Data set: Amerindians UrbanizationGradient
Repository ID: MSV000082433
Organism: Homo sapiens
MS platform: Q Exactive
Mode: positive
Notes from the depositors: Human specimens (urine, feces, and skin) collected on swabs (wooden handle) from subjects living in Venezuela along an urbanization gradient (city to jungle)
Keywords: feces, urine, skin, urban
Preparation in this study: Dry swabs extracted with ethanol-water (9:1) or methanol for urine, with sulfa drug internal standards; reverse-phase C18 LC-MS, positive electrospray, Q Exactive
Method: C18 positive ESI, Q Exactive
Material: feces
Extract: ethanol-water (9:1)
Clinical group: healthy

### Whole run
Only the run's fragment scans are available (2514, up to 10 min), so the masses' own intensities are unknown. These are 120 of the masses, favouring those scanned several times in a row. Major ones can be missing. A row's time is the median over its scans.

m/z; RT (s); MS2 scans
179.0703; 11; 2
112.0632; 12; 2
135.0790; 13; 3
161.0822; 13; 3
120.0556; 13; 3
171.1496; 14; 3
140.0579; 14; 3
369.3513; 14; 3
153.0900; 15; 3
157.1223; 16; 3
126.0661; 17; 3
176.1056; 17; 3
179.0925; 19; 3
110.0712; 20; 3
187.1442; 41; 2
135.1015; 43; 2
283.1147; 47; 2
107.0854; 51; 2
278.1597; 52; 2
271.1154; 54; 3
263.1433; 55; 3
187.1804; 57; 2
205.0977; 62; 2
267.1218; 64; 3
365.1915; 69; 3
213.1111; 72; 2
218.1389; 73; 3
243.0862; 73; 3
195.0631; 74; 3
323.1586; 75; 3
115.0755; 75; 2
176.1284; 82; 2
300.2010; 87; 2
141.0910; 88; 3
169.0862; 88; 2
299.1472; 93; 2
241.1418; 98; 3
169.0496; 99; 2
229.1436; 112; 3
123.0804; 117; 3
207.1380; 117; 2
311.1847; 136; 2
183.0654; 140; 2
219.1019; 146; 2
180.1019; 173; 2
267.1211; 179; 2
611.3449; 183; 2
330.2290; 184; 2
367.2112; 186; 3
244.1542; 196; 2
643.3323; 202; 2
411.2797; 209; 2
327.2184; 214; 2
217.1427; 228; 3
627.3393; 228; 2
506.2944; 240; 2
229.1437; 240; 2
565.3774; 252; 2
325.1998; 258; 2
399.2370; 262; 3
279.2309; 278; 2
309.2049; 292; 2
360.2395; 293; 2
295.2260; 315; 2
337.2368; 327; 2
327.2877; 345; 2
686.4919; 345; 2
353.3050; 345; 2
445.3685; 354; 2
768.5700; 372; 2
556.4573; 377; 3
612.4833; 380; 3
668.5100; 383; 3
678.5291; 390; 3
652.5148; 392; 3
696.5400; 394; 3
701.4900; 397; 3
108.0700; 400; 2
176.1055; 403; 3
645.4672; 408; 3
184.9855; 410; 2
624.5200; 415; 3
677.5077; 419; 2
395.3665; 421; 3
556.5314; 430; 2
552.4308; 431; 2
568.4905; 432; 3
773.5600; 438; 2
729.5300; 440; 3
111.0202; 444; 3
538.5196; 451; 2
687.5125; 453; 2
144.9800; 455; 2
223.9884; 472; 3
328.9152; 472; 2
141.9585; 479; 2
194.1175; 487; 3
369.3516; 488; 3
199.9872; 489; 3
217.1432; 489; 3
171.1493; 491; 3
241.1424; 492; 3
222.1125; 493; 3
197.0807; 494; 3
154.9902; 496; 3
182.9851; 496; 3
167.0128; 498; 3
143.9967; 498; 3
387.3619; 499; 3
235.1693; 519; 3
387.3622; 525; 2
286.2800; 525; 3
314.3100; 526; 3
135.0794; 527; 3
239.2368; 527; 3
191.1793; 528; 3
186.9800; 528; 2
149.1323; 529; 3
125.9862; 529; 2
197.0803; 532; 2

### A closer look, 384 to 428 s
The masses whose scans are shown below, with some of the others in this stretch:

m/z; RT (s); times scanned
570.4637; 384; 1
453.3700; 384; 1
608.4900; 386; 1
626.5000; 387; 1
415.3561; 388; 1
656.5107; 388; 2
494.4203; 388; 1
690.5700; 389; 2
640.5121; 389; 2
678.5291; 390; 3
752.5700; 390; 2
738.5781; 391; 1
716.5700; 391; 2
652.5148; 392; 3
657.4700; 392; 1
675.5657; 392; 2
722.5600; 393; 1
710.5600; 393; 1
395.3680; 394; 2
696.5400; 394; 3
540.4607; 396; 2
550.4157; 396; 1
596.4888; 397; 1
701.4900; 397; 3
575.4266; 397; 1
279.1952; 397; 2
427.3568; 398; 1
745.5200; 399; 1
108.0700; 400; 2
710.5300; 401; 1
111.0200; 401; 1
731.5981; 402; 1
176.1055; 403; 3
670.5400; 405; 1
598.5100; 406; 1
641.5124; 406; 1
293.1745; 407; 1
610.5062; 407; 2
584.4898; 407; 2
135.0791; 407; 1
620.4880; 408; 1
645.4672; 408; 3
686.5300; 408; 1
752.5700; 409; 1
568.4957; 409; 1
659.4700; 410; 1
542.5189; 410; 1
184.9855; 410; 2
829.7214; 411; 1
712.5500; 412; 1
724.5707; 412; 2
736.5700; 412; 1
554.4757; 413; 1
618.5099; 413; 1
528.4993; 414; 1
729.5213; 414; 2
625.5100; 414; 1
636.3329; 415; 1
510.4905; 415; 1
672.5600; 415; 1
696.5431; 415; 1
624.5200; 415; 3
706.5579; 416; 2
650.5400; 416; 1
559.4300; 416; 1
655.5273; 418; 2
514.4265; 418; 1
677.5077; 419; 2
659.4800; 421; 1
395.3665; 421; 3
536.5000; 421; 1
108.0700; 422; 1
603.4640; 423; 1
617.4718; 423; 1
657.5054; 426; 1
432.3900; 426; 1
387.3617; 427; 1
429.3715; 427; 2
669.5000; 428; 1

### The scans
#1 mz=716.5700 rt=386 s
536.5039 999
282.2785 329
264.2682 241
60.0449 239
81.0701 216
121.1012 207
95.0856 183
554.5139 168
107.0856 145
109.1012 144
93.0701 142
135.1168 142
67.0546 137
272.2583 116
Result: Lipid HexCer 34:1;O3 (C40H77NO9, [M+H]+); chains and positions are not fixed. Estimated probability 0.92.
Assigned peaks:
554.5139 C34H68NO4+
536.5039 C34H66NO3+
282.2785 C18H36NO+
272.2583 C16H34NO2+
264.2682 C18H34N+
135.1168 C10H15+
109.1012 C8H13+
107.0856 C8H11+
95.0856 C7H11+
93.0701 C7H9+
81.0701 C6H9+
67.0546 C5H7+
60.0449 C2H6NO+

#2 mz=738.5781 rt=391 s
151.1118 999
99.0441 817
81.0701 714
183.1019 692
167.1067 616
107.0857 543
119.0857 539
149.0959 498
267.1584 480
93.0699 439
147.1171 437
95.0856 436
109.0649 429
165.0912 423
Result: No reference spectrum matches. Formula candidates: C43H81NO6P+ 0.62. Assuming C43H81NO6P+: assigned ions: 183.1019 C10H15O3+, 167.1067 C10H15O2+, 165.0912 C10H13O2+, 151.1118 C10H15O+, 149.0959 C10H13O+, 147.1171 C11H15+, 119.0857 C9H11+, 109.0649 C7H9O+, 107.0857 C8H11+, 99.0441 C5H7O2+, 95.0856 C7H11+, 93.0699 C7H9+, 81.0701 C6H9+.

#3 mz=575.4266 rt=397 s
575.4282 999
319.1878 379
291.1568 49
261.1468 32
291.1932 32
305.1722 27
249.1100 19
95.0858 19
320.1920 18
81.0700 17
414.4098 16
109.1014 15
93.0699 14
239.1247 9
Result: Likely formula C33H60O6 ([M+Na]+, ion C33H60NaO6+). Estimated probability 0.92.
Assigned peaks:
575.4282 C33H60NaO6+ (precursor)
319.1878 C17H28NaO4+
305.1722 C16H26NaO4+
291.1932 C16H28NaO3+
291.1568 C15H24NaO4+
261.1468 C14H22NaO3+
249.1100 C12H18NaO4+
95.0858 C7H11+
81.0700 C6H9+

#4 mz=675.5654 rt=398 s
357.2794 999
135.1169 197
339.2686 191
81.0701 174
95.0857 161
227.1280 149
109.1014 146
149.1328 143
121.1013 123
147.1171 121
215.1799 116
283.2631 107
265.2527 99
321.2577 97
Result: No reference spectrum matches. Formula candidates: C41H75N2O5+ 0.26; C39H80O6P+ 0.12. Fragments with one fitting formula: 149.1328 C11H17+, 147.1171 C11H15+, 135.1169 C10H15+, 109.1014 C8H13+, 95.0857 C7H11+, 81.0701 C6H9+.

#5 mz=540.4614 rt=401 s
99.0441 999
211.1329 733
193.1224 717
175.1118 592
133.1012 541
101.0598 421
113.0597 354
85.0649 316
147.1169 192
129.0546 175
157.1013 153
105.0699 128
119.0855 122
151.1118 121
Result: Best ion formula, uncertain: C32H62NO5+. Estimated probability 0.58.
Assigned peaks:
211.1329 C12H19O3+
193.1224 C12H17O2+
175.1118 C12H15O+
157.1013 C12H13+
151.1118 C10H15O+
147.1169 C11H15+
129.0546 C6H9O3+
119.0855 C9H11+
113.0597 C6H9O2+
105.0699 C8H9+
101.0598 C5H9O2+
99.0441 C5H7O2+
85.0649 C5H9O+

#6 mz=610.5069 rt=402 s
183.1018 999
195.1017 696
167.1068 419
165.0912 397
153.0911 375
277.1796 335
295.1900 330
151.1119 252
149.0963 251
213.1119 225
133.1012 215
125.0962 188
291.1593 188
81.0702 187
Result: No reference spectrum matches. Formula candidates: C36H68NO6+ 0.30. Fragments with one fitting formula: 151.1119 C10H15O+, 149.0963 C10H13O+, 81.0702 C6H9+.

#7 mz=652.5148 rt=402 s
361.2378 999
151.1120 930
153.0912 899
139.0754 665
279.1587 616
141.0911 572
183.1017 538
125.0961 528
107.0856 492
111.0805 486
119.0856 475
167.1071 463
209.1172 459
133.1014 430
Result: Likely formula C38H66O7 ([M+NH4]+, ion C38H70NO7+). Estimated probability 0.72.
Assigned peaks:
279.1587 C16H23O4+
209.1172 C12H17O3+
183.1017 C10H15O3+
167.1071 C10H15O2+
153.0912 C9H13O2+
151.1120 C10H15O+
141.0911 C8H13O2+
139.0754 C8H11O2+
119.0856 C9H11+
111.0805 C7H11O+
107.0856 C8H11+

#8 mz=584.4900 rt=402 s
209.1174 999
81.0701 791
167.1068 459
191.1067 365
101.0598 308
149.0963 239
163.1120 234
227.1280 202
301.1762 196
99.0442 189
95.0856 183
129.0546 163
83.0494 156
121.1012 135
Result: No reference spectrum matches. Formula candidates: C34H66NO6+ 0.50. The first would be C34H62O6 as [M+NH4]+. Assuming C34H66NO6+: fragments: 227.1280 C12H19O4+, 209.1174 C12H17O3+, 191.1067 C12H15O2+, 167.1068 C10H15O2+, 163.1120 C11H15O+, 149.0963 C10H13O+, 129.0546 C6H9O3+, 101.0598 C5H9O2+, 99.0442 C5H7O2+, 95.0856 C7H11+, 83.0494 C5H7O+, 81.0701 C6H9+.

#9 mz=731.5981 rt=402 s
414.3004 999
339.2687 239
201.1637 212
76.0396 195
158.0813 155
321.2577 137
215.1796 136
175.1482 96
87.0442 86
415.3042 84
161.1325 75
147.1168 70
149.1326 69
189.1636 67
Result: Likely formula C44H75NO6 ([M+NH4]+, ion C44H79N2O6+). Estimated probability 0.93. Likely class: Steroids and steroid derivatives.
Chance of each structure for C44H75NO6 [M+NH4]+:
CCCCCCCCC=CCCCCCCCC(=O)OC1CCC2(C)C(C1)CC(O)C1C2CCC2(C)C(C(C)CCC(=O)NCC(=O)O)CCC12 (in silico), p=0.11
CCCCCCCCC=CCCCCCCCC(=O)OC1CCC2(C)C(CCC3C2CC(O)C2(C)C(C(C)CCC(=O)NCC(=O)O)CCC32)C1 (in silico), p=0.04
CCCCCCC(O)CC=CCCCCCCCC(=O)OC1CC2C(CCC3CCCCC32C)C2CCC(C(C)CCC(=O)NCC(=O)O)C12C (in silico), p=0.03
none of these, p=0.82
Assigned peaks:
414.3004 C26H40NO3+
339.2687 C24H35O+
321.2577 C24H33+
215.1796 C16H23+
201.1637 C15H21+
189.1636 C14H21+
175.1482 C13H19+
161.1325 C12H17+
158.0813 C7H12NO3+
149.1326 C11H17+
147.1168 C11H15+
87.0442 C4H7O2+
76.0396 C2H6NO2+

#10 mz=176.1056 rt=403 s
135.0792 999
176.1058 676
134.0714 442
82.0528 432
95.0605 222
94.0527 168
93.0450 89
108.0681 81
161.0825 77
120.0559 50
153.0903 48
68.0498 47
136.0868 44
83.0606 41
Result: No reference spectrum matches. No formula scored well. Fragments with one fitting formula: 134.0714 C7H8N3+.

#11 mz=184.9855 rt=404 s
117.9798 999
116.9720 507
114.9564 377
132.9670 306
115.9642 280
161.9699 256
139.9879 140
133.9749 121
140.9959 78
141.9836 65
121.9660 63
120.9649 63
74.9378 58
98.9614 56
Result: Reads as inorganic or metal-containing ion. Estimated probability 0.80.

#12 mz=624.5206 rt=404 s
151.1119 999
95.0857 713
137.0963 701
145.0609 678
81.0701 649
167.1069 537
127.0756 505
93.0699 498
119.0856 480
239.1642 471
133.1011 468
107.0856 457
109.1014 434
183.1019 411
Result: Best ion formula, uncertain: C37H70NO6+. Estimated probability 0.60.
Assigned peaks:
239.1642 C14H23O3+
183.1019 C10H15O3+
167.1069 C10H15O2+
151.1119 C10H15O+
137.0963 C9H13O+
127.0756 C7H11O2+
119.0856 C9H11+
109.1014 C8H13+
107.0856 C8H11+
95.0857 C7H11+
93.0699 C7H9+
81.0701 C6H9+

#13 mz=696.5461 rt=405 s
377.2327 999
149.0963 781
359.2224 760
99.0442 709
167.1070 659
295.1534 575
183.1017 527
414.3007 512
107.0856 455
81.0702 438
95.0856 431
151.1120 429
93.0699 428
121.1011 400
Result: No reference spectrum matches. Formula candidates: C37H80NO6P2+ 0.20. Fragments with one fitting formula: 151.1120 C10H15O+, 149.0963 C10H13O+, 107.0856 C8H11+, 99.0442 C5H7O2+, 95.0856 C7H11+, 93.0699 C7H9+, 81.0702 C6H9+.

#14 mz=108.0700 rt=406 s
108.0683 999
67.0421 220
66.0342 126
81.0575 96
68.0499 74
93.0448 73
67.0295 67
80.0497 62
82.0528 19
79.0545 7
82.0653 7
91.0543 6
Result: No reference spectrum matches. No formula scored well. Fragments with one fitting formula: 93.0448 C5H5N2+, 80.0497 C5H6N+, 68.0499 C4H6N+, 67.0295 C3H3N2+, 66.0342 C4H4N+.

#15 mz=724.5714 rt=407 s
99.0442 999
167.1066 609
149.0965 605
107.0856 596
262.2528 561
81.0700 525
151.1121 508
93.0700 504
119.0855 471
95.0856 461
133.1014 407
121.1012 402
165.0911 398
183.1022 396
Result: Tentatively the lipid HexCer 36:3;O2 (C42H77NO8, [M+H]+). A better scan would help confirm this. Estimated probability 0.56.
Assigned peaks:
262.2528 C18H32N+
183.1022 C10H15O3+
167.1066 C10H15O2+
165.0911 C10H13O2+
151.1121 C10H15O+
149.0965 C10H13O+
119.0855 C9H11+
107.0856 C8H11+
99.0442 C5H7O2+
95.0856 C7H11+
93.0700 C7H9+
81.0700 C6H9+

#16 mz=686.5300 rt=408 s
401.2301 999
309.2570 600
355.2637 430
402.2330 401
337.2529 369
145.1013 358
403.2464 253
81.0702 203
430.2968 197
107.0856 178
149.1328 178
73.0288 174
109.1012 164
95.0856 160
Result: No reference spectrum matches. No formula scored well. Fragments with one fitting formula: 149.1328 C11H17+, 145.1013 C11H13+, 109.1012 C8H13+, 107.0856 C8H11+, 95.0856 C7H11+, 81.0702 C6H9+, 73.0288 C3H5O2+.

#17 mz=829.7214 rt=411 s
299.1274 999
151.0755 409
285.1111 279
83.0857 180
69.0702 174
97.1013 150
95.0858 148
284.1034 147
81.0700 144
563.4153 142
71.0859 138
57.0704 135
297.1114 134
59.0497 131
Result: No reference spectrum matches. No formula scored well. Fragments with one fitting formula: 97.1013 C7H13+, 95.0858 C7H11+, 83.0857 C6H11+, 81.0700 C6H9+, 71.0859 C5H11+, 69.0702 C5H9+, 59.0497 C3H7O+, 57.0704 C4H9+.

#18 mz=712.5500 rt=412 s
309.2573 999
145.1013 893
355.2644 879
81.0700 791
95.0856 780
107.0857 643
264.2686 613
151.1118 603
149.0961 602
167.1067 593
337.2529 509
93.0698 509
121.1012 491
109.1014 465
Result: Likely formula C44H73NO6 ([M+H]+, ion C44H74NO6+). A better scan would help confirm this. Estimated probability 0.73.
Chance of each structure for C44H73NO6 [M+H]+:
CCCCCC=CCC=CCCCCCCCC(=O)OC1CCC2(C)C(CCC3C2CC(O)C2(C)C(C(C)CCC(=O)NCC(=O)O)CCC32)C1, p=0.41
none of these, p=0.59
Assigned peaks:
355.2644 C24H35O2+
337.2529 C24H33O+
309.2573 C23H33+
264.2686 C18H34N+
167.1067 C10H15O2+
151.1118 C10H15O+
149.0961 C10H13O+
145.1013 C11H13+
109.1014 C8H13+
107.0857 C8H11+
95.0856 C7H11+
93.0698 C7H9+
81.0700 C6H9+

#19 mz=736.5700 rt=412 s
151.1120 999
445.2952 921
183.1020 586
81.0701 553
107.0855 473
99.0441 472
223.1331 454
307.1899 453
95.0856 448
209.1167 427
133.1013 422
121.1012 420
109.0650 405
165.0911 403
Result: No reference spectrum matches. Formula candidates: C43H78NO8+ 0.52. The first would be C43H77NO8 as [M+H]+. Assuming C43H78NO8+: assigned ions: 307.1899 C18H27O4+, 223.1331 C13H19O3+, 209.1167 C12H17O3+, 183.1020 C10H15O3+, 165.0911 C10H13O2+, 151.1120 C10H15O+, 109.0650 C7H9O+, 107.0855 C8H11+, 99.0441 C5H7O2+, 95.0856 C7H11+, 81.0701 C6H9+.

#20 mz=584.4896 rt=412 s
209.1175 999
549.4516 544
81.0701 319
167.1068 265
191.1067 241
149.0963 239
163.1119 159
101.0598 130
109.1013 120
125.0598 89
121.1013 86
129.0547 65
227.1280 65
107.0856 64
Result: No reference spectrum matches. Formula candidates: C34H66NO6+ 0.79. The first would be C34H62O6 as [M+NH4]+. Assuming C34H66NO6+: assigned ions: 549.4516 C34H61O5+, 227.1280 C12H19O4+, 209.1175 C12H17O3+, 191.1067 C12H15O2+, 167.1068 C10H15O2+, 163.1119 C11H15O+, 149.0963 C10H13O+, 129.0547 C6H9O3+, 125.0598 C7H9O2+, 109.1013 C8H13+, 107.0856 C8H11+, 101.0598 C5H9O2+, 81.0701 C6H9+. Precursor loses H2O + NH3 to 549.4516.

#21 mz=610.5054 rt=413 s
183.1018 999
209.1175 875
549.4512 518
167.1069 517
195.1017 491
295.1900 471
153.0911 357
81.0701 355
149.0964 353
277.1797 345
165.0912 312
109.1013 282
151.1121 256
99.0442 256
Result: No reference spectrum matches. Formula candidates: C36H68NO6+ 0.62. Assuming C36H68NO6+: assigned ions: 549.4512 C34H61O5+, 295.1900 C17H27O4+, 277.1797 C17H25O3+, 209.1175 C12H17O3+, 195.1017 C11H15O3+, 183.1018 C10H15O3+, 167.1069 C10H15O2+, 165.0912 C10H13O2+, 153.0911 C9H13O2+, 151.1121 C10H15O+, 149.0964 C10H13O+, 109.1013 C8H13+, 99.0442 C5H7O2+, 81.0701 C6H9+.

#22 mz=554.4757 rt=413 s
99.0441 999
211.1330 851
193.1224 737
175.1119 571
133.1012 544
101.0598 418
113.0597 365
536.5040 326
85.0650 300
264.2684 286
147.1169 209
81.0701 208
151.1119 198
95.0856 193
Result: Best ion formula, uncertain: C33H64NO5+. A better scan would help confirm this. Estimated probability 0.69.
Chance of each structure for C33H63NO5 [M+H]+:
Topostin B-553, CCCCCCCCCCCCCC(CC(=O)NCC(=O)O)OC(=O)CCCCCCCCCCCC(C)C, p=0.09
CC(C)CCCCCCCCCCCC(=O)OC(CCCCCCCCCCC(C)C)CC(=O)NCC(=O)O, p=0.08
none of these, p=0.83
Assigned peaks:
264.2684 C18H34N+
211.1330 C12H19O3+
193.1224 C12H17O2+
175.1119 C12H15O+
151.1119 C10H15O+
147.1169 C11H15+
113.0597 C6H9O2+
101.0598 C5H9O2+
99.0441 C5H7O2+
95.0856 C7H11+
85.0650 C5H9O+
81.0701 C6H9+

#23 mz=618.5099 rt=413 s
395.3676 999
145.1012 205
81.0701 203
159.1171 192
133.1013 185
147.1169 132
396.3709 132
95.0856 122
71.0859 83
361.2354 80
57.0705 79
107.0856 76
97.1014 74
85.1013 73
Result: Likely formula C38H64O5 ([M+NH4]+, ion C38H68NO5+). Estimated probability 0.78.
Assigned peaks:
395.3676 C29H47+
159.1171 C12H15+
147.1169 C11H15+
145.1012 C11H13+
107.0856 C8H11+
97.1014 C7H13+
95.0856 C7H11+
85.1013 C6H13+
81.0701 C6H9+
71.0859 C5H11+
57.0705 C4H9+

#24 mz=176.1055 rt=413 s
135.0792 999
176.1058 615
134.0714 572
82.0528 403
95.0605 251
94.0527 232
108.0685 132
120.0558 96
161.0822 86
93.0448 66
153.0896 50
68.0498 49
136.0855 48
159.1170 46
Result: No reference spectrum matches. No formula scored well. Fragments with one fitting formula: 134.0714 C7H8N3+.

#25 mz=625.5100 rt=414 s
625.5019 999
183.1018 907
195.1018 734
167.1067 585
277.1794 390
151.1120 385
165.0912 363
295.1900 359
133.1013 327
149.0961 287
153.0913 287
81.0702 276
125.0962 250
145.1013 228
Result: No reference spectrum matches. No formula scored well. Fragments with one fitting formula: 151.1120 C10H15O+, 145.1013 C11H13+, 81.0702 C6H9+.

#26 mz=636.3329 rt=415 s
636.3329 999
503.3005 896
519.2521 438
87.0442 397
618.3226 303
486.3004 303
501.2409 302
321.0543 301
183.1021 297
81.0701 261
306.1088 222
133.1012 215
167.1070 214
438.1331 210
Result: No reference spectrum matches. No formula scored well. Precursor loses H2O to 618.3226. Fragments with one fitting formula: 87.0442 C4H7O2+, 81.0701 C6H9+.

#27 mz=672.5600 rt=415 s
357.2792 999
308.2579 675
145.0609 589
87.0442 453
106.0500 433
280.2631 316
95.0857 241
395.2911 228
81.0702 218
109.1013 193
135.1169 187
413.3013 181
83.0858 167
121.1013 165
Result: Best ion formula, uncertain: C42H74NO5+. A better scan would help confirm this. Estimated probability 0.82.
Assigned peaks:
357.2792 C24H37O2+
308.2579 C19H34NO2+
280.2631 C18H34NO+
135.1169 C10H15+
109.1013 C8H13+
95.0857 C7H11+
87.0442 C4H7O2+
83.0858 C6H11+
81.0702 C6H9+

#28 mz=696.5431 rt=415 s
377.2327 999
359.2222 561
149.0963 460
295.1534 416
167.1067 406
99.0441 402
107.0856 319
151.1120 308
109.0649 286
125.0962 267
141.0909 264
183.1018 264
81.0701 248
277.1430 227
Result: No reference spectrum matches. Formula candidates: C40H74NO8+ 0.30. Fragments with one fitting formula: 151.1120 C10H15O+, 149.0963 C10H13O+, 109.0649 C7H9O+, 107.0856 C8H11+, 99.0441 C5H7O2+, 81.0701 C6H9+.

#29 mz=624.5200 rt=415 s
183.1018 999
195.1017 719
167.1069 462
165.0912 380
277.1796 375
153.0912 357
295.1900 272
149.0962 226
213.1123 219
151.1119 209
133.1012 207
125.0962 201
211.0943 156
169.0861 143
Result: Best ion formula, uncertain: C37H70NO6+. Estimated probability 0.52.
Assigned peaks:
295.1900 C17H27O4+
277.1796 C17H25O3+
213.1123 C11H17O4+
195.1017 C11H15O3+
183.1018 C10H15O3+
169.0861 C9H13O3+
167.1069 C10H15O2+
165.0912 C10H13O2+
153.0912 C9H13O2+
151.1119 C10H15O+
149.0962 C10H13O+

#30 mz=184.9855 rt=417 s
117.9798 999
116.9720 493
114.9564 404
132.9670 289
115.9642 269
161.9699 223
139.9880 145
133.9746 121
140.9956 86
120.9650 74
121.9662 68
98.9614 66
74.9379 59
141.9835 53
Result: Reads as inorganic or metal-containing ion. Estimated probability 0.80.

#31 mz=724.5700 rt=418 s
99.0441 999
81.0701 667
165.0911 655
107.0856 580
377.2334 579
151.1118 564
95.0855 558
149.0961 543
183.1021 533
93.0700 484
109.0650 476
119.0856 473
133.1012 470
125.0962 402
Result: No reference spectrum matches. Formula candidates: C42H78NO8+ 0.55. The first would be C42H77NO8 as [M+H]+. Assuming C42H78NO8+: fragments: 377.2334 C22H33O5+, 183.1021 C10H15O3+, 165.0911 C10H13O2+, 151.1118 C10H15O+, 149.0961 C10H13O+, 119.0856 C9H11+, 109.0650 C7H9O+, 107.0856 C8H11+, 99.0441 C5H7O2+, 95.0855 C7H11+, 93.0700 C7H9+, 81.0701 C6H9+.

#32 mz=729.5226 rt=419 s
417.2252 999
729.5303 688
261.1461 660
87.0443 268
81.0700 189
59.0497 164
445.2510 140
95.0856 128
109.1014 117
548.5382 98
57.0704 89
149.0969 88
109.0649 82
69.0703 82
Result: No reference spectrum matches. No formula scored well. Fragments with one fitting formula: 149.0969 C10H13O+, 109.1014 C8H13+, 109.0649 C7H9O+, 95.0856 C7H11+, 87.0443 C4H7O2+, 81.0700 C6H9+, 69.0703 C5H9+, 59.0497 C3H7O+, 57.0704 C4H9+.

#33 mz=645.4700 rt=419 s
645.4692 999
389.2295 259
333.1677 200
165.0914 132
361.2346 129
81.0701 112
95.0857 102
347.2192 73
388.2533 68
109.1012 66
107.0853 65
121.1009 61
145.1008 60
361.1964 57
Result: Best ion formula, uncertain: C37H66NaO7+. A better scan would help confirm this. Estimated probability 0.84.
Chance of each structure for C37H66O7 [M+Na]+:
Bullatacin, CCCCCCCCCCC(O)C1CCC(C2CCC(C(O)CCCCCCCCCCC(O)CC3=CC(C)OC3=O)O2)O1, p=0.18
Bullatacinone, CCCCCCCCCCC(O)C1CCC(C2CCC(C(O)CCCCCCCCCCC3CC(CC(C)=O)C(=O)O3)O2)O1, p=0.04
Squamocin, CCCCCCC(O)CCCC(O)C1CCC(C2CCC(C(O)CCCCCCCCCCCCC3=CC(C)OC3=O)O2)O1, p=0.04
none of these, p=0.74
Assigned peaks:
645.4692 C37H66NaO7+ (precursor)
389.2295 C21H34NaO5+
361.2346 C20H34NaO4+
347.2192 C19H32NaO4+
333.1677 C17H26NaO5+
165.0914 C10H13O2+
145.1008 C11H13+
109.1012 C8H13+
107.0853 C8H11+
95.0857 C7H11+
81.0701 C6H9+

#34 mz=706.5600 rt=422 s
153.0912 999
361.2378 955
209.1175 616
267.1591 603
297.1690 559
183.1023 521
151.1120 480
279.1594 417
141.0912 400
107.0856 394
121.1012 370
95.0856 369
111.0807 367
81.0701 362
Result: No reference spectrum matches. Formula candidates: C42H76NO7+ 0.81. The first would be C42H75NO7 as [M+H]+. Assuming C42H76NO7+: fragment formulas: 361.2378 C22H33O4+, 297.1690 C16H25O5+, 279.1594 C16H23O4+, 267.1591 C15H23O4+, 209.1175 C12H17O3+, 183.1023 C10H15O3+, 153.0912 C9H13O2+, 151.1120 C10H15O+, 141.0912 C8H13O2+, 111.0807 C7H11O+, 107.0856 C8H11+, 95.0856 C7H11+, 81.0701 C6H9+.

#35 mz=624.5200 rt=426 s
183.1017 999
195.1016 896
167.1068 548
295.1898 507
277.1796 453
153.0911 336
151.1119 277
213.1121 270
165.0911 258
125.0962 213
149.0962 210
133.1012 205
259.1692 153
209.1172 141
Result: Best ion formula, uncertain: C37H70NO6+. Estimated probability 0.52.
Assigned peaks:
295.1898 C17H27O4+
277.1796 C17H25O3+
259.1692 C17H23O2+
213.1121 C11H17O4+
209.1172 C12H17O3+
195.1016 C11H15O3+
183.1017 C10H15O3+
167.1068 C10H15O2+
165.0911 C10H13O2+
153.0911 C9H13O2+
151.1119 C10H15O+
149.0962 C10H13O+

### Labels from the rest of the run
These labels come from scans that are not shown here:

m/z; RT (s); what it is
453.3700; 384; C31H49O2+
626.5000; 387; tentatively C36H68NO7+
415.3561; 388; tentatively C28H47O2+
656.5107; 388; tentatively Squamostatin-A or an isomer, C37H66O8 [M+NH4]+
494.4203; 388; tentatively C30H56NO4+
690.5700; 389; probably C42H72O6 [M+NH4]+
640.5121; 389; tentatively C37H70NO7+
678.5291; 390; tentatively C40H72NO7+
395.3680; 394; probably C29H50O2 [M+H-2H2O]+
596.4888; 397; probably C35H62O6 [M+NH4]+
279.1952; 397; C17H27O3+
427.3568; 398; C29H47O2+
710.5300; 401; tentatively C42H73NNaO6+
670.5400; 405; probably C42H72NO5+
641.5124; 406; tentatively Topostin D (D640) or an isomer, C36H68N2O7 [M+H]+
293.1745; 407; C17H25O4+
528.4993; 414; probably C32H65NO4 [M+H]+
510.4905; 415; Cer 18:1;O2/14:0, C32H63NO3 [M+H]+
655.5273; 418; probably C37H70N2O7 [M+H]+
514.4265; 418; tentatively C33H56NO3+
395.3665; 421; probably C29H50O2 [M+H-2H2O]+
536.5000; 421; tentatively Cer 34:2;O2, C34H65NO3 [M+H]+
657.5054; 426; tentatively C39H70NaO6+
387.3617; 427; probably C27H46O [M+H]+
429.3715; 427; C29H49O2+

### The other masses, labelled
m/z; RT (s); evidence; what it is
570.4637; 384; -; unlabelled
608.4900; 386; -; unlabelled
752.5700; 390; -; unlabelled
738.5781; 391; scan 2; unlabelled
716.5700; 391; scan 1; HexCer 34:1;O3, C40H77NO9 [M+H]+
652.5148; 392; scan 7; probably C38H66O7 [M+NH4]+
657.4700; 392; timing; probably [M+Na]+ of the molecule that gives 652.5148 (C38H66O7)
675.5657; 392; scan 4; unlabelled
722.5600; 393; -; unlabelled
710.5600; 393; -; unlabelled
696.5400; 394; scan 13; unlabelled
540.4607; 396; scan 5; tentatively C32H62NO5+
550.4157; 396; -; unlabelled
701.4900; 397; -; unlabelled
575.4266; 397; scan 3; probably C33H60O6 [M+Na]+
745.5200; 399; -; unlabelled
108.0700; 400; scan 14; unlabelled
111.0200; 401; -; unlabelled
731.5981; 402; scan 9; probably C44H75NO6 [M+NH4]+
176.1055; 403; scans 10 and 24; unlabelled
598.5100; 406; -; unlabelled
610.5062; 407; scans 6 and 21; unlabelled
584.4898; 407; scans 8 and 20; unlabelled
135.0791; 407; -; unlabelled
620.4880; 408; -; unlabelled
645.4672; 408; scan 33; tentatively C37H66NaO7+
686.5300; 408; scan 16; unlabelled
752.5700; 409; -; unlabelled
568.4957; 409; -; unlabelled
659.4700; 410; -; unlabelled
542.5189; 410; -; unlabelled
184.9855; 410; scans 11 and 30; probably an inorganic or metal-containing ion
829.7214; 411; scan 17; unlabelled
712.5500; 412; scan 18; probably C44H73NO6 [M+H]+
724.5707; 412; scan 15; tentatively HexCer 36:3;O2, C42H77NO8 [M+H]+
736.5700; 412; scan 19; unlabelled
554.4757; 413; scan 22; tentatively C33H64NO5+
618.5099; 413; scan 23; probably C38H64O5 [M+NH4]+
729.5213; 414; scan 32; unlabelled
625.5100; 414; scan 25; unlabelled
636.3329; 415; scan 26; unlabelled
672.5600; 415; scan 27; tentatively C42H74NO5+
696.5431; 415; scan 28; unlabelled
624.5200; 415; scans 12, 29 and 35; tentatively C37H70NO6+
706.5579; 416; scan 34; unlabelled
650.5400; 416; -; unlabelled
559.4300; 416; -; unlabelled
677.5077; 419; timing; probably [M+Na]+ of the molecule that gives 655.5273 (C37H70N2O7)
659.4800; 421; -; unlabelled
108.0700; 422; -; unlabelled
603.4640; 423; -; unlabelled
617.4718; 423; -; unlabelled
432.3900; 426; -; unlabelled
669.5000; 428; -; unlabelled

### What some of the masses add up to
- At 392 s, 2 masses probably come from one molecule, C38H66O7: 652.5148 [M+NH4]+ and 657.4700 [M+Na]+.
- At 418 s, 2 masses probably come from one molecule, C37H70N2O7: 655.5273 [M+H]+ and 677.5077 [M+Na]+.